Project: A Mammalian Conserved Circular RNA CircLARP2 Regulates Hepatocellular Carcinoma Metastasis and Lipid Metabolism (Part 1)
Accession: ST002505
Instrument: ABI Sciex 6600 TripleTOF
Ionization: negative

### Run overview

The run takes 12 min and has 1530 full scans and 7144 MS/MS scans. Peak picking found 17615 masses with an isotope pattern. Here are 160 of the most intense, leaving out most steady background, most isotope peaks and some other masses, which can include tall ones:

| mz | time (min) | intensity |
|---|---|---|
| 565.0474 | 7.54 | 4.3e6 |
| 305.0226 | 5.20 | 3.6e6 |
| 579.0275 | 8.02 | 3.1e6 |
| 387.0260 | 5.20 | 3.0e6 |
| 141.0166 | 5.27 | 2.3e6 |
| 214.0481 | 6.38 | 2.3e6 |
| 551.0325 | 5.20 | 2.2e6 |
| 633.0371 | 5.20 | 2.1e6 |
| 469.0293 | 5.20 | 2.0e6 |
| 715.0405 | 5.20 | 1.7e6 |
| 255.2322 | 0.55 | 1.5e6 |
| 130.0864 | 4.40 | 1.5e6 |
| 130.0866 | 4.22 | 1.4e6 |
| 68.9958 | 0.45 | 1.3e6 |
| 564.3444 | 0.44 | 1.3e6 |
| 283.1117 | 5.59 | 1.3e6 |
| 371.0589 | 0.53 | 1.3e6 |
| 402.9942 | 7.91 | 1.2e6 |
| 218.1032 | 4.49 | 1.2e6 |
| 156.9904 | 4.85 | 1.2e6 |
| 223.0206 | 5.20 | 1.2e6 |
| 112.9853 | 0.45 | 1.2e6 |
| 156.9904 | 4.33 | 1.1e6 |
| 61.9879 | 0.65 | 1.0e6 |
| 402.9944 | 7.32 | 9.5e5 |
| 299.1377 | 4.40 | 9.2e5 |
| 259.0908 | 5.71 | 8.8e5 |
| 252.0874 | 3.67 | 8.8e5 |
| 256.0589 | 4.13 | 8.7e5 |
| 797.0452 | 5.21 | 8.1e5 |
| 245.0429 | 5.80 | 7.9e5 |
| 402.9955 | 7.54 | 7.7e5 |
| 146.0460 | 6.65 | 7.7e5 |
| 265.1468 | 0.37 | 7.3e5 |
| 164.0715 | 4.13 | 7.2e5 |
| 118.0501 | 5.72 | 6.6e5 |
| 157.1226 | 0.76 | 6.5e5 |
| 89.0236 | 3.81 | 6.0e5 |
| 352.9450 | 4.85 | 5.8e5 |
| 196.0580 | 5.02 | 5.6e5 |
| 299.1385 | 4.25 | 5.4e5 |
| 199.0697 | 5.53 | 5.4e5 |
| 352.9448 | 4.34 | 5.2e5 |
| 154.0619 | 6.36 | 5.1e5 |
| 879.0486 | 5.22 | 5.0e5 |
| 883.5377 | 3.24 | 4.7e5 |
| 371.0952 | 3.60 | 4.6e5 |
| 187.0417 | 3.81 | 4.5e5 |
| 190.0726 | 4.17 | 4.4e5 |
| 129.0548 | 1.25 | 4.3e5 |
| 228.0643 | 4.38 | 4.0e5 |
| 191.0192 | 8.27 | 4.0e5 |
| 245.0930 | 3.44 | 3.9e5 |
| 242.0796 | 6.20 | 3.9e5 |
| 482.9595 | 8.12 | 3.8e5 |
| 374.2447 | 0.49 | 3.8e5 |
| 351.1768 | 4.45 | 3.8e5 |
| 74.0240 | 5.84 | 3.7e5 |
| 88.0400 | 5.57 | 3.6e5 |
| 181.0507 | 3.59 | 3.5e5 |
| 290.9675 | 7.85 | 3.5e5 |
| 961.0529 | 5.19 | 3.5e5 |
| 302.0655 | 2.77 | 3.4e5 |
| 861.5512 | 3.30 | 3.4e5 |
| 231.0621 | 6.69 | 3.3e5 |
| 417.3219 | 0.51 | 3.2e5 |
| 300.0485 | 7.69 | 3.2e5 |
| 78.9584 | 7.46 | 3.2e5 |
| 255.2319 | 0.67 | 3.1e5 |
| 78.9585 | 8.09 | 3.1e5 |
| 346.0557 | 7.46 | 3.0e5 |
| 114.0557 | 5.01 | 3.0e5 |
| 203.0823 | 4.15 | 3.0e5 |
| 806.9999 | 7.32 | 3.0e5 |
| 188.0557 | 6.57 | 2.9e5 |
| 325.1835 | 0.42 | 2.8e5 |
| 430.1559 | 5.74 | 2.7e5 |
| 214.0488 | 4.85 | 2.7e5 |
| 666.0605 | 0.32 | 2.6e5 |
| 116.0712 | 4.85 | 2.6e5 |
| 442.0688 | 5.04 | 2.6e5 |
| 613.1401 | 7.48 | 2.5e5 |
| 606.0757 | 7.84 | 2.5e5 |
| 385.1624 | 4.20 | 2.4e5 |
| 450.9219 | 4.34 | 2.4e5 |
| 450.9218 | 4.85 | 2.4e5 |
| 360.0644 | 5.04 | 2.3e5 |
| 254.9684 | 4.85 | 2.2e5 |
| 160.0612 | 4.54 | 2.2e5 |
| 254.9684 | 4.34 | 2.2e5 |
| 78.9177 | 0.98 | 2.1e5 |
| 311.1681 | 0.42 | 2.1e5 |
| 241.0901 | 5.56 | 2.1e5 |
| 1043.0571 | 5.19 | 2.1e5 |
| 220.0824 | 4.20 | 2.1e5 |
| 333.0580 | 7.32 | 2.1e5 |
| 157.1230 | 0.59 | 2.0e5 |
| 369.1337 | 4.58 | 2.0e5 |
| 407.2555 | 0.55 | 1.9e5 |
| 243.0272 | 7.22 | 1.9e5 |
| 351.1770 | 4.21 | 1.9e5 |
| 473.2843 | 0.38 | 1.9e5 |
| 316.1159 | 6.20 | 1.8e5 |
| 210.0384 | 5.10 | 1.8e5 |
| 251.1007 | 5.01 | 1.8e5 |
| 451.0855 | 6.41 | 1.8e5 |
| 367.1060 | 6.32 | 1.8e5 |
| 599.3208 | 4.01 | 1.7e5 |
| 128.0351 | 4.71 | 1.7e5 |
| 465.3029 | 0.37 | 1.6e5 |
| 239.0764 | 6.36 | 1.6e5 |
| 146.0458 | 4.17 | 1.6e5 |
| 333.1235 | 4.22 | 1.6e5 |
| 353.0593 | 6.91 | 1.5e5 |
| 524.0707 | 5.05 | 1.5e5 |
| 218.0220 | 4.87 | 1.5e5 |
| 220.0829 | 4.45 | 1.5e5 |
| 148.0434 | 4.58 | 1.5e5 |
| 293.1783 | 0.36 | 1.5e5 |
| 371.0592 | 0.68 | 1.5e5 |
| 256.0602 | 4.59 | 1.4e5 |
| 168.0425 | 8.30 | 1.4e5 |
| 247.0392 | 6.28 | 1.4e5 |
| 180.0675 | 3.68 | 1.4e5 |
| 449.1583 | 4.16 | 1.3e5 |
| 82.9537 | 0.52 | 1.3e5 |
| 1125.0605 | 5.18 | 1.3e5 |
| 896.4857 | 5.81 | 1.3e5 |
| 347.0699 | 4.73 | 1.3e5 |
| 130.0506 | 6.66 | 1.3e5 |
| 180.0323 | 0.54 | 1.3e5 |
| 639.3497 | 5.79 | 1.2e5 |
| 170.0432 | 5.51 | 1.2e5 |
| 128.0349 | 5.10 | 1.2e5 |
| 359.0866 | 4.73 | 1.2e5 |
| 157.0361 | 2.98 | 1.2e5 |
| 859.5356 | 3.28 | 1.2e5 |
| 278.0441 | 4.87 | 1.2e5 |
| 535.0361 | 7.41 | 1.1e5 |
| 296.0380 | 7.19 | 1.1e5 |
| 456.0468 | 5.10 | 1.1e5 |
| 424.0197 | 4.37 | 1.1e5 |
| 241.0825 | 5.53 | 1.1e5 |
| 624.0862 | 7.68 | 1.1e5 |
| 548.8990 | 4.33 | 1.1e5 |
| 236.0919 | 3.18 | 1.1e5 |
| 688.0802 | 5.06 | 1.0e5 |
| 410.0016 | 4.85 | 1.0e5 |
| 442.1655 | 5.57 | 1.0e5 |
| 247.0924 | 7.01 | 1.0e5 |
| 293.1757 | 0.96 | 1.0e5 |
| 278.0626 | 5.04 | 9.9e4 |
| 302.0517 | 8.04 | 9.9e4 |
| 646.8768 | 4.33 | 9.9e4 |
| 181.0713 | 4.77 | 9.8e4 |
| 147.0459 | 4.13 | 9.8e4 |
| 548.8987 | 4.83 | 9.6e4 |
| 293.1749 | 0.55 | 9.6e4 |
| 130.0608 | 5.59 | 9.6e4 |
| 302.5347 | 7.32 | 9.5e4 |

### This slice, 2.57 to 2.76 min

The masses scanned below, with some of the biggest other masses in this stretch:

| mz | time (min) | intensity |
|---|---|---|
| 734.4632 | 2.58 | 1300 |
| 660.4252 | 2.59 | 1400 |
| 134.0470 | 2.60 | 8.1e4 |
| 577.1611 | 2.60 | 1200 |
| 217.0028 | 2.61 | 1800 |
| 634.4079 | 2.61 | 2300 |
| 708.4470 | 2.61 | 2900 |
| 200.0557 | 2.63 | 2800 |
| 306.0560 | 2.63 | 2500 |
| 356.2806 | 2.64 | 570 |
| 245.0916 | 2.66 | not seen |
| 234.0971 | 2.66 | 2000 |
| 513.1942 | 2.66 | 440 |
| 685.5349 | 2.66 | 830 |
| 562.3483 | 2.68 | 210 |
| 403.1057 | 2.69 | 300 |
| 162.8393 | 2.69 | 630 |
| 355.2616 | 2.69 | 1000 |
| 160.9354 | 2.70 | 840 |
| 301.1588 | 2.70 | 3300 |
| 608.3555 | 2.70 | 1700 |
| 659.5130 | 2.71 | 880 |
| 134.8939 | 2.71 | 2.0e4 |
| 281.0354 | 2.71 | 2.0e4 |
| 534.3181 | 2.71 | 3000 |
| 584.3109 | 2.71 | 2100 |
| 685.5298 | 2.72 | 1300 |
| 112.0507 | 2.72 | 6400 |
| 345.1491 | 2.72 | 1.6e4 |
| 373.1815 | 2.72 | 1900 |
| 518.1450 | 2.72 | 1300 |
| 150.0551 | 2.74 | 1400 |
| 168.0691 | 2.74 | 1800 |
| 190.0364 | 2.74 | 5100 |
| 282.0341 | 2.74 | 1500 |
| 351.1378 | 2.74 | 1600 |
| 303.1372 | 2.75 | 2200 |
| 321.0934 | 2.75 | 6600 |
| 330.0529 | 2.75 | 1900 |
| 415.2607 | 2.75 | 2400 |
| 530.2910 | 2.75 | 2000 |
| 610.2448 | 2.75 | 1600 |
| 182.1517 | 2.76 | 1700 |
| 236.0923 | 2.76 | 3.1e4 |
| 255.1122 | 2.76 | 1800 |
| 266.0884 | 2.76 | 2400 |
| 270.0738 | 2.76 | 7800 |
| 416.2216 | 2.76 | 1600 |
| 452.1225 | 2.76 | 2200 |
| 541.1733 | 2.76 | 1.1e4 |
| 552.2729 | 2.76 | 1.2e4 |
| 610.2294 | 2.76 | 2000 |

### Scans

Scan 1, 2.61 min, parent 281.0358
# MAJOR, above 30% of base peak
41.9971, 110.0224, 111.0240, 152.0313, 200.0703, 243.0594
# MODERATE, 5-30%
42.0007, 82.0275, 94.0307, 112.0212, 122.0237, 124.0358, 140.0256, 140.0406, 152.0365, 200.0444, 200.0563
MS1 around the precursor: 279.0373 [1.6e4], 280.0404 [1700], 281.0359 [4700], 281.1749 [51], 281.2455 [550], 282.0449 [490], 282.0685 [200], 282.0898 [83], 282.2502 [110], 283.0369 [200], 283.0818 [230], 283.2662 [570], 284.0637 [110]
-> Low-mass fragments fit 94.0307 C5H4NO-. Formula candidates: C10H9N4O4S-, score 0.48.

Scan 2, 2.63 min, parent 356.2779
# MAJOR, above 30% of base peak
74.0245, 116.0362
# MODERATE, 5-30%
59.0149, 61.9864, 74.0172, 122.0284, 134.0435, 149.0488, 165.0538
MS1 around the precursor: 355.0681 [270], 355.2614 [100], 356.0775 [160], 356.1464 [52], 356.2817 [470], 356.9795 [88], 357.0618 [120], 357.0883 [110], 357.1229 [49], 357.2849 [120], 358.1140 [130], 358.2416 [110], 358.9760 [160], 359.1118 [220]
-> Low-mass fragments fit 74.0245 C2H4NO2-, 59.0149 C2H3O2-.

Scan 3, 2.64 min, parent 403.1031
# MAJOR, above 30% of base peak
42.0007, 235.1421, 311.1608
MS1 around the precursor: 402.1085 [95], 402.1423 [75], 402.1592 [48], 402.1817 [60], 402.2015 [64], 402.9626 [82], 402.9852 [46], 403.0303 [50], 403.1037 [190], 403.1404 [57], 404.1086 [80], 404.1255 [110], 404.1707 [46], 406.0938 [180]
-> Tentative composition C20H19O9-. Another ion of the same compound would help confirm this. Some main peaks are unassigned, so the spectrum may be mixed. The spectrum may be mixed.

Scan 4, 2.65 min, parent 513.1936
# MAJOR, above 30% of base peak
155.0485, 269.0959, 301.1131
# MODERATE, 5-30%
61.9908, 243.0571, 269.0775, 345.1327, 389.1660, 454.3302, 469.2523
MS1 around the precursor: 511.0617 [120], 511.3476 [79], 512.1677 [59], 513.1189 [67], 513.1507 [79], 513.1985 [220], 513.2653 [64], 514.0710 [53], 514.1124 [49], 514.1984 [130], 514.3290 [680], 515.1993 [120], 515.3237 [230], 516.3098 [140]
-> Unknown. The spectrum may be mixed.

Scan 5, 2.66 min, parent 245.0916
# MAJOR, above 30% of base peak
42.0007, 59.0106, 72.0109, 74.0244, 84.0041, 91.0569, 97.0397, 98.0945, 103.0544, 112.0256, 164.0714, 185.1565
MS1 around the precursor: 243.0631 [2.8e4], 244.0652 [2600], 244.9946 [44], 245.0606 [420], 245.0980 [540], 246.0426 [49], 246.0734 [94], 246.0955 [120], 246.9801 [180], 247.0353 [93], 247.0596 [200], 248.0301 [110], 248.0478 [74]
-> Tentative composition C13H13N2O3-. A better scan would help confirm this. Some main peaks are unassigned, so the spectrum may be mixed.

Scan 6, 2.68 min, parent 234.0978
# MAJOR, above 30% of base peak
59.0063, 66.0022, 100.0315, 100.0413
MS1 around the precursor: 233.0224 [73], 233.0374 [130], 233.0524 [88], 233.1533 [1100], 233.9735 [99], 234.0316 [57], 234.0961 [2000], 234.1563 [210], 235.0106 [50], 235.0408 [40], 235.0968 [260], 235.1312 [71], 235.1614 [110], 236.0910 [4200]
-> Tentative composition C9H16NO6-. A better scan would help confirm this. Estimated probability 0.81.
Peaks: 100.0413 C4H6NO2-
Candidates for C9H17NO6 [M-H]-, with the chance of each: Methyl 2-acetamido-2-deoxy-glucopyranoside, COC1OC(CO)C(O)C(O)C1NC(C)=O 0.12; CC(=O)NC1C(O)OC(CCO)C(O)C1O 0.08; COC1C(O)C(CO)OC(O)C1NC(C)=O 0.06; COCC1OC(O)C(NC(C)=O)C(O)C1O 0.05; COC(C(O)CO)C(O)C(C=O)NC(C)=O 0.03; not listed 0.66

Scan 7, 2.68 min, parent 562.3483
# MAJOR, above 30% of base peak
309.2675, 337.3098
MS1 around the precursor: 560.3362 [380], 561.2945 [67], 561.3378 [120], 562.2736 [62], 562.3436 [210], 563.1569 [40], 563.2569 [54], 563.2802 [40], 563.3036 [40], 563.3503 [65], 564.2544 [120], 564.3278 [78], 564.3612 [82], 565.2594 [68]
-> Tentatively the lipid PC 20:1 (C28H54NO8P, [M-H]-). Another ion of the same compound would help confirm this. Estimated probability 0.51. The spectrum may be mixed.
Peaks: 337.3098 C22H41O2-

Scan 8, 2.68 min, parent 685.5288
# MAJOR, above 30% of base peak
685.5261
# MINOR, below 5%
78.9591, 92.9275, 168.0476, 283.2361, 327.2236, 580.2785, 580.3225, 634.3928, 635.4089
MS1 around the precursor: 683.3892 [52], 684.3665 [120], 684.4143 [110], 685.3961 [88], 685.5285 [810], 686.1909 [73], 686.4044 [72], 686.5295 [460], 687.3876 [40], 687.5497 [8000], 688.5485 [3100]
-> Tentative composition C38H74N2O6P-.

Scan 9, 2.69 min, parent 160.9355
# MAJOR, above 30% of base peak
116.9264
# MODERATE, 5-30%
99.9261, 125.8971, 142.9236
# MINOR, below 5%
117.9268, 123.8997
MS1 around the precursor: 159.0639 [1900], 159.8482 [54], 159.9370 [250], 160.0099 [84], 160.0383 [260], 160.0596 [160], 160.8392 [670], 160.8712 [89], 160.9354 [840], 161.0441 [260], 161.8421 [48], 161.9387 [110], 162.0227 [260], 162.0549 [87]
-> Likely inorganic or metal-containing ion. Estimated probability 0.80. The spectrum may be mixed.

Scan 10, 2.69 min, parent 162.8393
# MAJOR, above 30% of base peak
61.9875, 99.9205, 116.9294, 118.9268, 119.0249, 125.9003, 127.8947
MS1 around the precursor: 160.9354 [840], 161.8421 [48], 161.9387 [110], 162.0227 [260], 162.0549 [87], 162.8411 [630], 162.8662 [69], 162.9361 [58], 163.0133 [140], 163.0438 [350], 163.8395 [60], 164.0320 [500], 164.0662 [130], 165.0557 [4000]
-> Likely inorganic or metal-containing ion. Estimated probability 0.65. The spectrum may be mixed.

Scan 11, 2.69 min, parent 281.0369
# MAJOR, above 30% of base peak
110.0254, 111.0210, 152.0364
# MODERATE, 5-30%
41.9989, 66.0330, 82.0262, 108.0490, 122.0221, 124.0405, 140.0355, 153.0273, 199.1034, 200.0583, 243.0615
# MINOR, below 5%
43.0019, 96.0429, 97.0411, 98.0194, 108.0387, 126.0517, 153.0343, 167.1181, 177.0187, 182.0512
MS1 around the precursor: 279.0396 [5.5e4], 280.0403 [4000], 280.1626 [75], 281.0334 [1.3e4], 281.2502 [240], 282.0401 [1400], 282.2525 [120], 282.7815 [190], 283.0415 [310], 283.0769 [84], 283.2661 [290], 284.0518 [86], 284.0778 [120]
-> Low-mass fragments fit 140.0355 C6H6NO3-, 110.0254 C5H4NO2-. Formula candidates: C8H14N2O5PS-, score 0.11.

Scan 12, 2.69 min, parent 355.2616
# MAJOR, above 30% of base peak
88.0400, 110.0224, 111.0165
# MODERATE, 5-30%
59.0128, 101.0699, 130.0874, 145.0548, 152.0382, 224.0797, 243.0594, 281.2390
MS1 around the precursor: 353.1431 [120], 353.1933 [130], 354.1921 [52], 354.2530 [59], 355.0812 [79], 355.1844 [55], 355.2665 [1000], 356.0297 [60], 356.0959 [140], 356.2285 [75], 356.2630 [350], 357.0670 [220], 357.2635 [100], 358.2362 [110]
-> Low-mass fragments fit 88.0400 C3H6NO2-, 59.0128 C2H3O2-.

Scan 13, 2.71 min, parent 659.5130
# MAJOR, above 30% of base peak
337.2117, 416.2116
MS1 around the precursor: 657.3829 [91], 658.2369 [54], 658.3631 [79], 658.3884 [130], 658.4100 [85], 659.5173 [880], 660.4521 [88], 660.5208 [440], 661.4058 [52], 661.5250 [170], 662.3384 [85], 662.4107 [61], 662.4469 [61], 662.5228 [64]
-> Tentative composition C36H72N2O6P-. A better scan would help confirm this.

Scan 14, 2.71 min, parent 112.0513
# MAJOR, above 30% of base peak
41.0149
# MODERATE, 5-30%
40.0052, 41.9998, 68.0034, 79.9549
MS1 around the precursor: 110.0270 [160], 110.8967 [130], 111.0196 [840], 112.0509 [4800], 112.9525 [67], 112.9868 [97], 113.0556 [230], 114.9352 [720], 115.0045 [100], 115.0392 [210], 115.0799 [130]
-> [M-H]- of C4H7N3O, probably Creatinine, CN1CC(=O)NC1=N. Estimated probability 0.75. Likely class: Carboxylic acids and derivatives.
Peaks: 41.9998 CNO- cyanate
Candidates for C4H7N3O [M-H]-, with the chance of each: Creatinine, CN1CC(=O)NC1=N 0.75; 2-amino-N-cyanopropanamide, CC(N)C(=O)NC#N 0.04; not listed 0.21

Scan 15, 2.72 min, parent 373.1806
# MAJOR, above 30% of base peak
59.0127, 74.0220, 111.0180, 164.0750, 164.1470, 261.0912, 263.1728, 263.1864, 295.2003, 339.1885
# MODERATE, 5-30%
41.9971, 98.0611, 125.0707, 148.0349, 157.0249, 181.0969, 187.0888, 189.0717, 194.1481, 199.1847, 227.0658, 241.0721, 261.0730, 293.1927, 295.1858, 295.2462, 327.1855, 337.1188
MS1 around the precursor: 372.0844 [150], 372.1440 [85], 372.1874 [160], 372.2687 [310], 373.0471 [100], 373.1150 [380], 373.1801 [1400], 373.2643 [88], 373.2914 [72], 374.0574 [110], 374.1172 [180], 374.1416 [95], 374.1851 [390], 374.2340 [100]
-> Low-mass fragments fit 59.0127 C2H3O2-. Formula candidates: C17H29N2O5S-, score 0.09.

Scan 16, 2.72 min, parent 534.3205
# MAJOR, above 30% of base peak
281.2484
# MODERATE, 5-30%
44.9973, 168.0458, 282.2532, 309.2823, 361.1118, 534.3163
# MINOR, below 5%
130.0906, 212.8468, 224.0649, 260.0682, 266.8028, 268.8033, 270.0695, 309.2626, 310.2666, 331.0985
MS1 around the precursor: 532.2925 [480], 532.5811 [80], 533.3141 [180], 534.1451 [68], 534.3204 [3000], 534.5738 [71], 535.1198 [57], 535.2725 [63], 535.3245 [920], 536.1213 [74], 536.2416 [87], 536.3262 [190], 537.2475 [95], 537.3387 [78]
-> Tentatively the lipid PE 21:1 (C26H50NO8P, [M-H]-). Estimated probability 0.60.
Peaks: 44.9973 CHO2-; 168.0458 C11H6NO-; 281.2484 C18H33O2-; 534.3163 C26H49NO8P- (precursor)

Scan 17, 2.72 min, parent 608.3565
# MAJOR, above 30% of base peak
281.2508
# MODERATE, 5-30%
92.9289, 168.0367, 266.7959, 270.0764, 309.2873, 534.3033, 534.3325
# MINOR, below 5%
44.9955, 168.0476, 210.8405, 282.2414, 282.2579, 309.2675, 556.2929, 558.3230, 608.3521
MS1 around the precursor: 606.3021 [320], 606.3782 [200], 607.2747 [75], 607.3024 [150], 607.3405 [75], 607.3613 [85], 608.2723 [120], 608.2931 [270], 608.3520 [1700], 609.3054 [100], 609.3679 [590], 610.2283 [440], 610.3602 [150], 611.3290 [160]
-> Tentative composition C29H55NO10P-. A better scan would help confirm this.

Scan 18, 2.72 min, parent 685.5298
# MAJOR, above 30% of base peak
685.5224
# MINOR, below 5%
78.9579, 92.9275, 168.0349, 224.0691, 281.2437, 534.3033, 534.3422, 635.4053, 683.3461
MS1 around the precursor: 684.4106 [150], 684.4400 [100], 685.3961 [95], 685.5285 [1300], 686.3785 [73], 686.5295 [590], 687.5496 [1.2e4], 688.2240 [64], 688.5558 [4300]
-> Tentative composition C38H74N2O6P-. A better scan would help confirm this.

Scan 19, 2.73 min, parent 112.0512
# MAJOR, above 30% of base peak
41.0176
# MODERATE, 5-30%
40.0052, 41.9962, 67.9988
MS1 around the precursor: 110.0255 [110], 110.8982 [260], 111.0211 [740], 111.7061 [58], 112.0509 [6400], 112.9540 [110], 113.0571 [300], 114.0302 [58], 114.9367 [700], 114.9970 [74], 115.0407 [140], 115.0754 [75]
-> The ion is C4H6N3O-. A better scan would help confirm this. Some main peaks are unassigned, so the spectrum may be mixed.

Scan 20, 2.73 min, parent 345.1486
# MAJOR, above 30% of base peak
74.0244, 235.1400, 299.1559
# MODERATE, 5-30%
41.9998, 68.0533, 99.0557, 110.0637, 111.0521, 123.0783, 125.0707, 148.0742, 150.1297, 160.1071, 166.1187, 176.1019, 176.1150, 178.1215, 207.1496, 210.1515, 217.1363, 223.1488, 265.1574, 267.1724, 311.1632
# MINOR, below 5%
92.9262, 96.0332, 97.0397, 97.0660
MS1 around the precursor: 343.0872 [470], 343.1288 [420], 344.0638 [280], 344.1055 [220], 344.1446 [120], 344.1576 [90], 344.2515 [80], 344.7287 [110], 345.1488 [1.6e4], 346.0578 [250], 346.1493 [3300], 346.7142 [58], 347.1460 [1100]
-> Tentative composition C15H25N2O5S-. Estimated probability 0.57.
Peaks: 41.9998 CNO-; 74.0244 C2H4NO2-; 99.0557 C4H7N2O-; 123.0783 C3H11N2O3-; 125.0707 C6H9N2O-; 150.1297 C10H16N-; 207.1496 C12H19N2O-; 210.1515 C12H20NO2-; 217.1363 C10H21N2OS-; 235.1400 C14H21NS-•; 267.1724 C14H23N2O3-; 311.1632 C15H23N2O5-

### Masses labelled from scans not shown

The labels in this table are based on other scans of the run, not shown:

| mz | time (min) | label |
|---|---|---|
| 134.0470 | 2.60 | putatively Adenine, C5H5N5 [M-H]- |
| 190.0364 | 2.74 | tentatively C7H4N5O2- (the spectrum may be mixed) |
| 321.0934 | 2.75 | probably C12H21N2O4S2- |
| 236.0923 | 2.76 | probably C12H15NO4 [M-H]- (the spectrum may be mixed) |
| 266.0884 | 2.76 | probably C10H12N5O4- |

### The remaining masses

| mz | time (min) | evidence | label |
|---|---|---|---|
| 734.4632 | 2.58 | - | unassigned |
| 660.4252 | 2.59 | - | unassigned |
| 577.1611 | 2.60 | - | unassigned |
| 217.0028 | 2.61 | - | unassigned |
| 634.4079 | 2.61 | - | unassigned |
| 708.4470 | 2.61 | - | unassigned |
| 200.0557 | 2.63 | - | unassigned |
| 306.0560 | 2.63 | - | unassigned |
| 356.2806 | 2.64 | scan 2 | unassigned |
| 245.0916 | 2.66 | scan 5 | tentatively C13H13N2O3- (the spectrum may be mixed) (not in the survey scan, so doubtful) |
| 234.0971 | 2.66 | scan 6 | tentatively C9H16NO6- |
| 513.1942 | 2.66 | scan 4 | unassigned |
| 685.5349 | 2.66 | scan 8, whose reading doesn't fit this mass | unassigned |
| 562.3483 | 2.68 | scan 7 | tentatively PC 20:1, C28H54NO8P [M-H]- (the spectrum may be mixed) |
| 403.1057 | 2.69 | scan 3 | tentatively C20H19O9- (the spectrum may be mixed) |
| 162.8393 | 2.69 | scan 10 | probably an inorganic or metal-containing ion |
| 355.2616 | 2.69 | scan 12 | unassigned |
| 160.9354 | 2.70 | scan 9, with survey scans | probably an isotope peak of 158.9387 |
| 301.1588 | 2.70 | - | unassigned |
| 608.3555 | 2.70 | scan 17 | tentatively C29H55NO10P- |
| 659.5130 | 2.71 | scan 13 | tentatively C36H72N2O6P- |
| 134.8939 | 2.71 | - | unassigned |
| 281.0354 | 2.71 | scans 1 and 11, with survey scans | probably an isotope peak of 279.0392 |
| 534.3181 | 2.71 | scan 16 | tentatively PE 21:1, C26H50NO8P [M-H]- |
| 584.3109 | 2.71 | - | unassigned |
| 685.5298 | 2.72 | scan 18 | tentatively C38H74N2O6P- |
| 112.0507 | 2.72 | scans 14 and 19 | likely Creatinine, C4H7N3O [M-H]- |
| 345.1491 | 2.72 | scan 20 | tentatively C15H25N2O5S- |
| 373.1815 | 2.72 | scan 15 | unassigned |
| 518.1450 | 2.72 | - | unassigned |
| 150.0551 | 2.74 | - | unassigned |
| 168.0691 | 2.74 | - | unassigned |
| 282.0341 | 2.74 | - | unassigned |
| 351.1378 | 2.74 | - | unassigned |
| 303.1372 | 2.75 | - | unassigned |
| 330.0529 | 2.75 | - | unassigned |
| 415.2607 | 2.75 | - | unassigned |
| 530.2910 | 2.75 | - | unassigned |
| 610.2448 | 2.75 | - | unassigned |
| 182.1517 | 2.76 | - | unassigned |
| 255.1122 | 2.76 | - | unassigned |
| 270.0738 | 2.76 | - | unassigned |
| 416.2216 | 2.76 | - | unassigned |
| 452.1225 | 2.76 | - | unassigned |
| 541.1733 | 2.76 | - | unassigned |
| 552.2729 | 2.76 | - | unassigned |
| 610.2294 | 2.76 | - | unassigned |